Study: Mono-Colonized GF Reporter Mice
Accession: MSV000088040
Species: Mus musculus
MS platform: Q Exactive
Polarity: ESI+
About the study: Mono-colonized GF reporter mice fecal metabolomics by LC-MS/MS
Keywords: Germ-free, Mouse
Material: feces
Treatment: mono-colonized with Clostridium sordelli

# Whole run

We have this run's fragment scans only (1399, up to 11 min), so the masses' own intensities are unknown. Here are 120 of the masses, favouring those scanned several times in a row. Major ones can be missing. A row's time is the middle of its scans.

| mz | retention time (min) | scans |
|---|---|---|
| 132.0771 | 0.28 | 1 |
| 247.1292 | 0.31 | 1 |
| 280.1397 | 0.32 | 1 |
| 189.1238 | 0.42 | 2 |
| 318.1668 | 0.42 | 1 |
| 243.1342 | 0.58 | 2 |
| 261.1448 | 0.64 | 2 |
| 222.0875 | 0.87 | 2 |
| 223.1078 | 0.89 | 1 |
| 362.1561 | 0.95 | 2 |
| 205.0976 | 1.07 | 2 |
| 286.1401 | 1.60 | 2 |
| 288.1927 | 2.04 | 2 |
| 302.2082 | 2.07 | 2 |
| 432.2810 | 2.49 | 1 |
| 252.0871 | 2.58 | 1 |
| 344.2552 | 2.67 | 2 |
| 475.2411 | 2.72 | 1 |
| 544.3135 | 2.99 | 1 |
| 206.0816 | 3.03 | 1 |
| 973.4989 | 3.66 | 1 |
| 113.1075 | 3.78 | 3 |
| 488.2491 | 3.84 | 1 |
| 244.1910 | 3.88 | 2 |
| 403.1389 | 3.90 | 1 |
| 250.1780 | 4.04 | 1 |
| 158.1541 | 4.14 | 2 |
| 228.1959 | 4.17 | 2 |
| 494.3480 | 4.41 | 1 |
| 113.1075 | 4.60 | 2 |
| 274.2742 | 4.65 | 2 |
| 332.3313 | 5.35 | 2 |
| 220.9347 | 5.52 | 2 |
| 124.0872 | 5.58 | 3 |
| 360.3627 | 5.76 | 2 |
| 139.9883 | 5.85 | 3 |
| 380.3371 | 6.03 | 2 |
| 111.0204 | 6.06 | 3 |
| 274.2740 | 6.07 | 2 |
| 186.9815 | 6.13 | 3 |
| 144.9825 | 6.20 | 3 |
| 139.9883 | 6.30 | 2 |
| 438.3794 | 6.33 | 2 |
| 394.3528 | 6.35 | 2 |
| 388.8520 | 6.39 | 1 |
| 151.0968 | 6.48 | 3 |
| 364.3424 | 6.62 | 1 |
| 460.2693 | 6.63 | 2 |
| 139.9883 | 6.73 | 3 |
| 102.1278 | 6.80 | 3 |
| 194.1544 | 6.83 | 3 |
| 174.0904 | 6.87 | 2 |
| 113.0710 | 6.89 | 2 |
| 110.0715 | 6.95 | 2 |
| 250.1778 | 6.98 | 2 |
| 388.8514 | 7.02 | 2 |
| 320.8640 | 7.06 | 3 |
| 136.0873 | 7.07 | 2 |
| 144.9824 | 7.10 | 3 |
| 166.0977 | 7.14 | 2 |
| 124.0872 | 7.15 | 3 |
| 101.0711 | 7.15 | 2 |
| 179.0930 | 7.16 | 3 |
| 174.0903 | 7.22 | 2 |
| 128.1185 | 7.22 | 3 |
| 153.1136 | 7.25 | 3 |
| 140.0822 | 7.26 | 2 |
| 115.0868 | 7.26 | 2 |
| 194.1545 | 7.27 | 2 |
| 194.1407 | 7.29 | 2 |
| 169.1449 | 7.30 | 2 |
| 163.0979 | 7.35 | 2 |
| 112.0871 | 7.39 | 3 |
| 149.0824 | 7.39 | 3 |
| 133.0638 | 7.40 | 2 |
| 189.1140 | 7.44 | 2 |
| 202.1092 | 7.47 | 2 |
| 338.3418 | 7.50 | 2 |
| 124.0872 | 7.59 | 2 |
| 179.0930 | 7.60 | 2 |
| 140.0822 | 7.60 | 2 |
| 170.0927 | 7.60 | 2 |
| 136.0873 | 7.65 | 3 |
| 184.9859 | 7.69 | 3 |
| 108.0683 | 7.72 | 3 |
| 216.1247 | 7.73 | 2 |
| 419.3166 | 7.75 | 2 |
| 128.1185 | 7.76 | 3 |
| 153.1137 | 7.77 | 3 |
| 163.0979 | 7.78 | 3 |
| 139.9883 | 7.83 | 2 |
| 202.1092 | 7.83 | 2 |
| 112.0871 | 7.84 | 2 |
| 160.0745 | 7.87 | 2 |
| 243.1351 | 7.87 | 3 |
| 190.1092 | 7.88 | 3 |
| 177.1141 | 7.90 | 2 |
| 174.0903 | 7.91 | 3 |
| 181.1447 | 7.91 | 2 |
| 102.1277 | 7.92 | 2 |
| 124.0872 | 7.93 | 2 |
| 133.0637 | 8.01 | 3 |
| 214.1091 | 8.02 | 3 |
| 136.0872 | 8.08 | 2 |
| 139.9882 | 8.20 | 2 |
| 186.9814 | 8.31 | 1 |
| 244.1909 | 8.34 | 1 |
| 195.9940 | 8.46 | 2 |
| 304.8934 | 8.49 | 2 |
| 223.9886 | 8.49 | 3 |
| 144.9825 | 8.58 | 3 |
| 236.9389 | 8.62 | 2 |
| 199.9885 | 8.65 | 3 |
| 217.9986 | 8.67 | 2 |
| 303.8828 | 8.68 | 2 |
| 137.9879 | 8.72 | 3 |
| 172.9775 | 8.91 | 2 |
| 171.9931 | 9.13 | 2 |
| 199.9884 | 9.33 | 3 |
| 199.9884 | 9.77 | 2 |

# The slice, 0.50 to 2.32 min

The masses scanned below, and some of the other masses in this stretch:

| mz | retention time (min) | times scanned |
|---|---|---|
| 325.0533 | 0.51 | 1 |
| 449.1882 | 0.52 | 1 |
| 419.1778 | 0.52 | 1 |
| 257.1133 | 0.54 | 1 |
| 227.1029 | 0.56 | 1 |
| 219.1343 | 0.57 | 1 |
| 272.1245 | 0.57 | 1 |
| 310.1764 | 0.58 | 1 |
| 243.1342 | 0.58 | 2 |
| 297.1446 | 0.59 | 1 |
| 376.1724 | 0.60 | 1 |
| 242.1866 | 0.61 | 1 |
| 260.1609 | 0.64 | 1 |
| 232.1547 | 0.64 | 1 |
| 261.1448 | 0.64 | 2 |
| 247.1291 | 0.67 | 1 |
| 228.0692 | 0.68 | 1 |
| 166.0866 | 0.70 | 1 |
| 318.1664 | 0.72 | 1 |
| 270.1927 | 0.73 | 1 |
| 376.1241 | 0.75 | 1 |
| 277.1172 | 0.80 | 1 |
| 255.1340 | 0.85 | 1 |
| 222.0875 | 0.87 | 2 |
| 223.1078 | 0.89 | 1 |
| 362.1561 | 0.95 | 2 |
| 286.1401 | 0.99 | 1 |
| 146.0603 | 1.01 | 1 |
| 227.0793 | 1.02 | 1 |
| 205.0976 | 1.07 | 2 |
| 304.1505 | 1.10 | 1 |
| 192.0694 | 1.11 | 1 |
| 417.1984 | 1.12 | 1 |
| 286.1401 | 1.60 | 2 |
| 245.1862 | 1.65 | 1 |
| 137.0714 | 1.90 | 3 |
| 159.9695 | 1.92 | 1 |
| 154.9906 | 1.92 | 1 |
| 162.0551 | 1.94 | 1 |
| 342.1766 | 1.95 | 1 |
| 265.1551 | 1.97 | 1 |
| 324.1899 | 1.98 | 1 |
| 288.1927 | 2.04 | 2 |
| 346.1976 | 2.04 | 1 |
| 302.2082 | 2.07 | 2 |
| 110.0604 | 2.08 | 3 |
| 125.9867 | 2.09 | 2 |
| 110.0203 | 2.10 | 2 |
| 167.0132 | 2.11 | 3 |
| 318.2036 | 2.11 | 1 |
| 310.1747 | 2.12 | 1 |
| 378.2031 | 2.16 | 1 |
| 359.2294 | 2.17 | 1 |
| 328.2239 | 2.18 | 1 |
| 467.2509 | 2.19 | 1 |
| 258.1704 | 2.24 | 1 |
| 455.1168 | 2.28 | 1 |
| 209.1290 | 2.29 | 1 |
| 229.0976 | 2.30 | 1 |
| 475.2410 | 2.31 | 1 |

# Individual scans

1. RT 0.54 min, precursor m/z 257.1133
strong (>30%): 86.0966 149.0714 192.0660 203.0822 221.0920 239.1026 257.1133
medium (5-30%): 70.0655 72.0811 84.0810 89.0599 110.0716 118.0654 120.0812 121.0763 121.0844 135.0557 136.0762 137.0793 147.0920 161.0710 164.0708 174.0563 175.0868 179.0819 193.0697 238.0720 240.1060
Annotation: Fragment formulas: 239.1026 C11H15N2O4+, 221.0920 C11H13N2O3+, 203.0822 C11H11N2O2+, 192.0660 C10H10NO3+, 149.0714 C8H9N2O+, 86.0966 C5H12N+. Likely formula C11H16N2O5 ([M+H]+, ion C11H17N2O5+). Confidence 0.90.

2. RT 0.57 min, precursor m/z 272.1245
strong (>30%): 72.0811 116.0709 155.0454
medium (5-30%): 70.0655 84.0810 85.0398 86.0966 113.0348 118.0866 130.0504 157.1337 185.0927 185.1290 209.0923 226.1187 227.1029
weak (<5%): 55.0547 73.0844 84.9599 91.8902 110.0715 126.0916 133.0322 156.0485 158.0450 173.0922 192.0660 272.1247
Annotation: Fragments: 155.0454 C6H7N2O3+, 116.0709 C5H10NO2+, 72.0811 C4H10N+. Ion formula C11H18N3O5+; adduct and structure open. Confidence 0.94.

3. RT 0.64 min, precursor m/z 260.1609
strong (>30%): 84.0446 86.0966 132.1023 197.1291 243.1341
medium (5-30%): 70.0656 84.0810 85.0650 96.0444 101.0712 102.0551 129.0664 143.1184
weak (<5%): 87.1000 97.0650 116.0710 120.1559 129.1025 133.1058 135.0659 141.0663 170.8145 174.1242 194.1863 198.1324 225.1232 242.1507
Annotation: Fragments: 197.1291 C10H17N2O2+, 132.1023 C6H14NO2+, 86.0966 C5H12N+. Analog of gamma-Glutamylleucine (CC(C)CC(N=C(O)CCC(N)C(=O)O)C(=O)O); mass difference -0.9840, +HN -O. Likely C11H21N3O4, observed as [M+H]+. Most simply O replaced by NH (such as acid to amide), position undetermined. Treat the relationship as a lead only.

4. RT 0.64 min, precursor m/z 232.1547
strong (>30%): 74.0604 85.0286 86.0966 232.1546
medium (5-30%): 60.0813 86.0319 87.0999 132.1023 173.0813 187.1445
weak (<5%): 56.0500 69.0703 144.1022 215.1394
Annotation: Peaks explained: 173.0813 C8H13O4+, 86.0966 C5H12N+, 85.0286 C4H5O2+, 74.0604 C3H8NO+. Lipid: CAR 4:0 (C11H21NO4, [M+H]+).

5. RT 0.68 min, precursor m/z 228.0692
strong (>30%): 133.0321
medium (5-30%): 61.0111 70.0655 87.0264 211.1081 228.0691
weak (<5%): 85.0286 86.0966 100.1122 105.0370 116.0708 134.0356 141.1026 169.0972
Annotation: Ion formula probably C10H14NO3S+. Confidence 0.70.
Chance of each structure for C10H14NO3S [M]+:
CSCCC(C(=O)O)[n+]1cccc(O)c1 (in silico), p=0.17
not listed, p=0.83

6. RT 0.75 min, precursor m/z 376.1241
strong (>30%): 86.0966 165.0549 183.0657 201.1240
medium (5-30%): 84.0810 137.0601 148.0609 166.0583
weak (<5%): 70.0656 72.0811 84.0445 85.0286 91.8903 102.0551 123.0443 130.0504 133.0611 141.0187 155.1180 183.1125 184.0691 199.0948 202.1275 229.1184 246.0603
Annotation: Peaks explained: 183.0657 C9H11O4+, 165.0549 C9H9O3+, 137.0601 C8H9O2+. Ion formula C15H22NO10+; adduct and structure open. Confidence 1.00.

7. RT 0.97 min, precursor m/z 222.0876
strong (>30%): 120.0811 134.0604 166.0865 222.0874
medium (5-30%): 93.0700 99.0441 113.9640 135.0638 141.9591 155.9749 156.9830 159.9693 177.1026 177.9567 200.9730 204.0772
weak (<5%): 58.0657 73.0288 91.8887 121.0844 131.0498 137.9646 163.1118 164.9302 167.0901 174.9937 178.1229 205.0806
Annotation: Peaks explained: 204.0772 C10H10N3O2+, 166.0865 C9H12NO2+, 134.0604 C8H8NO+, 120.0811 C8H10N+. Ion formula probably C10H12N3O3+. Confidence 0.57.

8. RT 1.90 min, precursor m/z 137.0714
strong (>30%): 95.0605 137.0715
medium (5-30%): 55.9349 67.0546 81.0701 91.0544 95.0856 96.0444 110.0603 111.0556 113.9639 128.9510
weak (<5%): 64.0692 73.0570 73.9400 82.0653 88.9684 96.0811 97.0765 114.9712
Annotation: Mass differences fit HCN to 110.0603, C2H2O to 95.0605. Ion formula probably C7H9N2O+. This scan alone may not settle the call. Confidence 0.89.

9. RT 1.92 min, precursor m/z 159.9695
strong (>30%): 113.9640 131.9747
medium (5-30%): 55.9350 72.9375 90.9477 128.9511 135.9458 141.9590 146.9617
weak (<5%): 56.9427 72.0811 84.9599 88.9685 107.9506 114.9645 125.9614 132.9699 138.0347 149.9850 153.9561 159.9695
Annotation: Likely inorganic or metal-containing ion. Confidence 0.80.

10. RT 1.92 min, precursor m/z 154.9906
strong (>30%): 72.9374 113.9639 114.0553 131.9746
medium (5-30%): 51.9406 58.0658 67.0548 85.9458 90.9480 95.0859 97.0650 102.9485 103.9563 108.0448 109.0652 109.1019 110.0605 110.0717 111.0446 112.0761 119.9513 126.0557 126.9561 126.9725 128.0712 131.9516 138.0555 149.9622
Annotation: Likely iron adduct ion: FeC4H7N2O+. Confidence 0.97.

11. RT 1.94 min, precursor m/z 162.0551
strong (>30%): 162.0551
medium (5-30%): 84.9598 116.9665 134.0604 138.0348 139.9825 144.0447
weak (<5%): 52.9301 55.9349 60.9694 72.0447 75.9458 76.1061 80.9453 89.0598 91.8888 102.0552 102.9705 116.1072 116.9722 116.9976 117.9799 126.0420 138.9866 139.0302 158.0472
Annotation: Mass differences fit H2O to 144.0447, CO to 134.0604. Assigned ions: 144.0447 C9H6NO+, 134.0604 C8H8NO+. Ion formula probably C9H8NO2+.

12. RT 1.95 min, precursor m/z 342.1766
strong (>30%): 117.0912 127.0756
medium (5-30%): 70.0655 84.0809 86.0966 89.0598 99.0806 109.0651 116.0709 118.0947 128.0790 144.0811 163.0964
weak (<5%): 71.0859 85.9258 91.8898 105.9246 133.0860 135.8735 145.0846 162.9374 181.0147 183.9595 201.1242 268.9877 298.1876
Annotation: Assigned product ions: 127.0756 C7H11O2+, 117.0912 C6H13O2+, 99.0806 C6H11O+. Ion formula probably C13H28NO9+. Confidence 0.82.

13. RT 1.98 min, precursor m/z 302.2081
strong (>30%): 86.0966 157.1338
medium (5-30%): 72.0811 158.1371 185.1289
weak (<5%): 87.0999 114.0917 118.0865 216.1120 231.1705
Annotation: Fragments: 185.1289 C9H17N2O2+, 157.1338 C8H17N2O+, 86.0966 C5H12N+, 72.0811 C4H10N+. Tentatively Ala-Ile-Val, CCC(C)C(NC(=O)C(C)N)C(=O)NC(C(=O)O)C(C)C or a related isomer (C14H27N3O4, [M+H]+). Confidence 0.58.

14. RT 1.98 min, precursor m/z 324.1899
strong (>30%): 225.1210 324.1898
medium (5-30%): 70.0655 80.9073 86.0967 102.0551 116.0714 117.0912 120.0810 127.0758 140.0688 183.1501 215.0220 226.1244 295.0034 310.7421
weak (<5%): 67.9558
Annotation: Tentatively Ala-Ile-Val, CCC(C)C(NC(=O)C(C)N)C(=O)NC(C(=O)O)C(C)C or a related isomer (C14H27N3O4, [M+Na]+). Another ion of the same compound would help confirm this. Confidence 0.53.

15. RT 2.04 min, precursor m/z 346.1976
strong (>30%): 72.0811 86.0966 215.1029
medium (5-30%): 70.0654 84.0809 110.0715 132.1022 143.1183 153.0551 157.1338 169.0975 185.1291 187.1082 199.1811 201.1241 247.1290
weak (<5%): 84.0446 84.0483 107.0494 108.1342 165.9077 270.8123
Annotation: Assigned ions: 86.0966 C5H12N+, 72.0811 C4H10N+. Tentatively Val-Asp-Ile, CCC(C)C(NC(=O)C(CC(=O)O)NC(=O)C(N)C(C)C)C(=O)O or a related isomer (C15H27N3O6, [M+H]+). Confidence 0.52. Likely class: Polypeptides.
Chance of each structure for C15H27N3O6 [M+H]+:
Val-Asp-Ile, CCC(C)C(NC(=O)C(CC(=O)O)NC(=O)C(N)C(C)C)C(=O)O, p=0.15
Val-Asp-Leu, CC(C)CC(NC(=O)C(CC(=O)O)NC(=O)C(N)C(C)C)C(=O)O, p=0.06
not listed, p=0.79

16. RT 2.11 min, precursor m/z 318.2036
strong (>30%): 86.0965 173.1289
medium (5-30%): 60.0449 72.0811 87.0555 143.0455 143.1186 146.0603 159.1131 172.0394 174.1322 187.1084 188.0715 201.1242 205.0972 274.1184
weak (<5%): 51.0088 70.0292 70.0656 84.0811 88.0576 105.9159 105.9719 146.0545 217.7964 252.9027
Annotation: Assigned ions: 173.1289 C8H17N2O2+, 86.0965 C5H12N+. Likely formula C14H27N3O5 ([M+H]+, ion C14H28N3O5+). Confidence 0.94.
Chance of each structure for C14H27N3O5 [M+H]+:
Ser-Ile-Val, CCC(C)C(NC(=O)C(N)CO)C(=O)NC(C(=O)O)C(C)C, p=0.35
Ser-Leu-Val, CC(C)CC(NC(=O)C(N)CO)C(=O)NC(C(=O)O)C(C)C, p=0.11
not listed, p=0.54

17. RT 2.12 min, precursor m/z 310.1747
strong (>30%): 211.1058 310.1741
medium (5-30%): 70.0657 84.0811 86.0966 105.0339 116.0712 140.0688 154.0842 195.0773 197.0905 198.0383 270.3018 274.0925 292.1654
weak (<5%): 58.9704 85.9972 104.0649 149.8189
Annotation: Mass differences fit H2O to 292.1654. Fragment formulas: 211.1058 C8H16N2NaO3+, 197.0905 C7H14N2NaO3+, 105.0339 C7H5O+. Ion formula probably C13H25N3NaO4+. Confidence 0.79.
Chance of each structure for C13H25N3O4 [M+Na]+:
Ile-Gly-Val, CCC(C)C(N)C(=O)NCC(=O)NC(C(=O)O)C(C)C, p=0.07
CCOC(=O)CNC(=O)C(C)NC(=O)C(N)C(C)CC (in silico), p=0.03
not listed, p=0.90

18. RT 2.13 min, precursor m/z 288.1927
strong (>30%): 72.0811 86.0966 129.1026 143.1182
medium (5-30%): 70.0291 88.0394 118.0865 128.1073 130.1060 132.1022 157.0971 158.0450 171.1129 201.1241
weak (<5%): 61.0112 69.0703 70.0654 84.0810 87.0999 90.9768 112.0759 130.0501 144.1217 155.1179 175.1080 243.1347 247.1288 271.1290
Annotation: Fragment formulas: 171.1129 C8H15N2O2+, 143.1182 C7H15N2O+, 132.1022 C6H14NO2+, 129.1026 C6H13N2O+, 86.0966 C5H12N+, 72.0811 C4H10N+. Likely formula C13H25N3O4 ([M+H]+, ion C13H26N3O4+). Confidence 0.96.
Chance of each structure for C13H25N3O4 [M+H]+:
Gly-Ile-Val, CCC(C)C(NC(=O)CN)C(=O)NC(C(=O)O)C(C)C, p=0.23
Gly-Leu-Val, CC(C)CC(NC(=O)CN)C(=O)NC(C(=O)O)C(C)C, p=0.07
not listed, p=0.70

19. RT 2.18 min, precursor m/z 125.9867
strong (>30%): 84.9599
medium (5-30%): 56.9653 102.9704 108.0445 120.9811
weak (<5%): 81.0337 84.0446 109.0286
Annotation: Likely calcium adduct ion: CaC3H4NO2+. Confidence 0.65.

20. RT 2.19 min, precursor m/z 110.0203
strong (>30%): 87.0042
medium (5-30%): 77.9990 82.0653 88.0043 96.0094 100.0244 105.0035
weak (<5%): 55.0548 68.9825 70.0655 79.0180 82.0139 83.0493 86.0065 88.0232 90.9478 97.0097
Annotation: Likely inorganic or metal-containing ion. Confidence 0.91.

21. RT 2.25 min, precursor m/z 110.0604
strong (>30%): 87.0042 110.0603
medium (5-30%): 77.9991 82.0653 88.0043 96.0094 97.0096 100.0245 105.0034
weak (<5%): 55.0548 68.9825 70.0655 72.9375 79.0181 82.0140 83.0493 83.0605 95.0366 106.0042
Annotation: Mass differences fit CO to 82.0653. Ion formula C6H8NO+; adduct and structure open. This scan alone may not settle the call. Some main peaks are unassigned, so the spectrum may be mixed.

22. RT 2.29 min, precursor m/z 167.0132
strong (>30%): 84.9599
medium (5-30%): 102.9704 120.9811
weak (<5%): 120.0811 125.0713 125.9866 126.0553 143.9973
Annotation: Likely inorganic or metal-containing ion. Confidence 0.80.

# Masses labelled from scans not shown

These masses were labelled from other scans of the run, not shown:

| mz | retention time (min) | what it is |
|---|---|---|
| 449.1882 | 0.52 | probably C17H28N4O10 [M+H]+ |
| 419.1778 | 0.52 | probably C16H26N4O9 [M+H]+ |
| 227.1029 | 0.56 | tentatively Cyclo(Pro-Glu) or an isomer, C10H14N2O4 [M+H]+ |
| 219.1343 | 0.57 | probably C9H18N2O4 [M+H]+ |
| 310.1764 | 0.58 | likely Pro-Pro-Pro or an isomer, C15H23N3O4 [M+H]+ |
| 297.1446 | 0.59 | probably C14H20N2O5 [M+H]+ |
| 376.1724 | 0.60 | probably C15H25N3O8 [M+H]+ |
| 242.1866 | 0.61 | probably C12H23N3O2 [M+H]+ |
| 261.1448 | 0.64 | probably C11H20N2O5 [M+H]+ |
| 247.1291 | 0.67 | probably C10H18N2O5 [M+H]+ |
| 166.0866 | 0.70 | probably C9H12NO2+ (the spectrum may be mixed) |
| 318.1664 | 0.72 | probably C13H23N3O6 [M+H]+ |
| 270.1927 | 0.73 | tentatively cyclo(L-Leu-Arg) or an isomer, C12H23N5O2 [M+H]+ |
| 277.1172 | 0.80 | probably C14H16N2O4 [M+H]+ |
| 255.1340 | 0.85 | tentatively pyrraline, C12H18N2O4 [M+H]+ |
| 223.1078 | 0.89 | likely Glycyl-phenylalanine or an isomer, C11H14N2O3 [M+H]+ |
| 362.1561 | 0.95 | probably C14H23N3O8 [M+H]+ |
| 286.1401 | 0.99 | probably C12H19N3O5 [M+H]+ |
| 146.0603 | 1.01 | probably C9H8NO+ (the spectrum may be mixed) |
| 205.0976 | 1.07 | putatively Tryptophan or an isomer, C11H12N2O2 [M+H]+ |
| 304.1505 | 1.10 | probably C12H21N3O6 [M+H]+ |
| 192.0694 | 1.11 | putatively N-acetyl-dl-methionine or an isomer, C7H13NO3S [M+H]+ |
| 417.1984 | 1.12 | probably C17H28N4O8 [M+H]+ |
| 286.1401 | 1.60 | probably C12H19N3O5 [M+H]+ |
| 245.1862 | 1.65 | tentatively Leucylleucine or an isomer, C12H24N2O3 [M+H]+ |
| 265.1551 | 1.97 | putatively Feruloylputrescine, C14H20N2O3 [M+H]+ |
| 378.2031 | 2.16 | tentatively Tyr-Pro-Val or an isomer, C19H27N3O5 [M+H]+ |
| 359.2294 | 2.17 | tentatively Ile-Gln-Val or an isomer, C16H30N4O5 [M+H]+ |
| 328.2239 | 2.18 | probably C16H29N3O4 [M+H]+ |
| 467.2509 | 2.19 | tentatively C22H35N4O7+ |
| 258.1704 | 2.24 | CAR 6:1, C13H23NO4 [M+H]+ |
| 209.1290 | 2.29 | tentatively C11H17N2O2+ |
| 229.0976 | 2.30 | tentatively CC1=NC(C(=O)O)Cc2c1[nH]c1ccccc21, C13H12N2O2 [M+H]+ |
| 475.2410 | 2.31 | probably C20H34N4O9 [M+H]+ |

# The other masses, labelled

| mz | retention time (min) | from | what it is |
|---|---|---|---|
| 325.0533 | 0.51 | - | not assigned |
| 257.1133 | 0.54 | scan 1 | probably C11H16N2O5 [M+H]+ |
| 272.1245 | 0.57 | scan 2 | C11H18N3O5+ |
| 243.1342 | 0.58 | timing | probably [M+H-NH3]+ of the molecule that gives 260.1609 (C11H21N3O4) |
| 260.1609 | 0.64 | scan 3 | probably C11H21N3O4 [M+H]+ |
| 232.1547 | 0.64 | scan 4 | CAR 4:0, C11H21NO4 [M+H]+ |
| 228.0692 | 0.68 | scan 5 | tentatively C10H14NO3S+ |
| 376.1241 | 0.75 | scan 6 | C15H22NO10+ |
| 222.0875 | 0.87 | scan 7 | tentatively C10H12N3O3+ |
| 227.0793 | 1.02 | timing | probably [M+Na]+ of the molecule that gives 205.0976 (putatively Tryptophan or an isomer) |
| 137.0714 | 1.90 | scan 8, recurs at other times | tentatively C7H9N2O+ (perhaps background, or a peak's tail) |
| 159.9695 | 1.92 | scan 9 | probably an inorganic or metal-containing ion |
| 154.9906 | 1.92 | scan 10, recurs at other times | probably an iron adduct ion (perhaps background, or a peak's tail) |
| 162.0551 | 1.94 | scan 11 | tentatively C9H8NO2+ |
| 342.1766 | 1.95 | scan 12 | tentatively C13H28NO9+ |
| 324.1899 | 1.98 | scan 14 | tentatively Ala-Ile-Val or an isomer, C14H27N3O4 [M+Na]+ |
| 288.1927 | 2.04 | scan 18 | probably C13H25N3O4 [M+H]+ |
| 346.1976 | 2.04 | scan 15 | tentatively Val-Asp-Ile or an isomer, C15H27N3O6 [M+H]+ |
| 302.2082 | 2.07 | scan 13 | tentatively Ala-Ile-Val or an isomer, C14H27N3O4 [M+H]+ |
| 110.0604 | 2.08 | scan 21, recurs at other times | probably C6H8NO+ (the spectrum may be mixed) (perhaps background, or a peak's tail) |
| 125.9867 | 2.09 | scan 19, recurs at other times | probably a calcium adduct ion (perhaps background, or a peak's tail) |
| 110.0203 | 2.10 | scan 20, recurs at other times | probably an inorganic or metal-containing ion (perhaps background, or a peak's tail) |
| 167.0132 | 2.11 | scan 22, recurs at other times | probably an inorganic or metal-containing ion (perhaps background, or a peak's tail) |
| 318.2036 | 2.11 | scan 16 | probably C14H27N3O5 [M+H]+ |
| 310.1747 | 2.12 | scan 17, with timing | probably [M+Na]+ of the molecule that gives 288.1927 (C13H25N3O4) |
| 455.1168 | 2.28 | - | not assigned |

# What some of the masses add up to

- At 0.64 min, 2 masses probably come from one molecule, C11H21N3O4: 260.1609 [M+H]+ and 243.1342 [M+H-NH3]+.
- At 1.07 min, 2 masses probably come from one molecule, putatively Tryptophan or an isomer (C11H12N2O2): 205.0976 [M+H]+ and 227.0793 [M+Na]+.
- At 2.04 min, 2 masses probably come from one molecule, C13H25N3O4: 288.1927 [M+H]+ and 310.1747 [M+Na]+.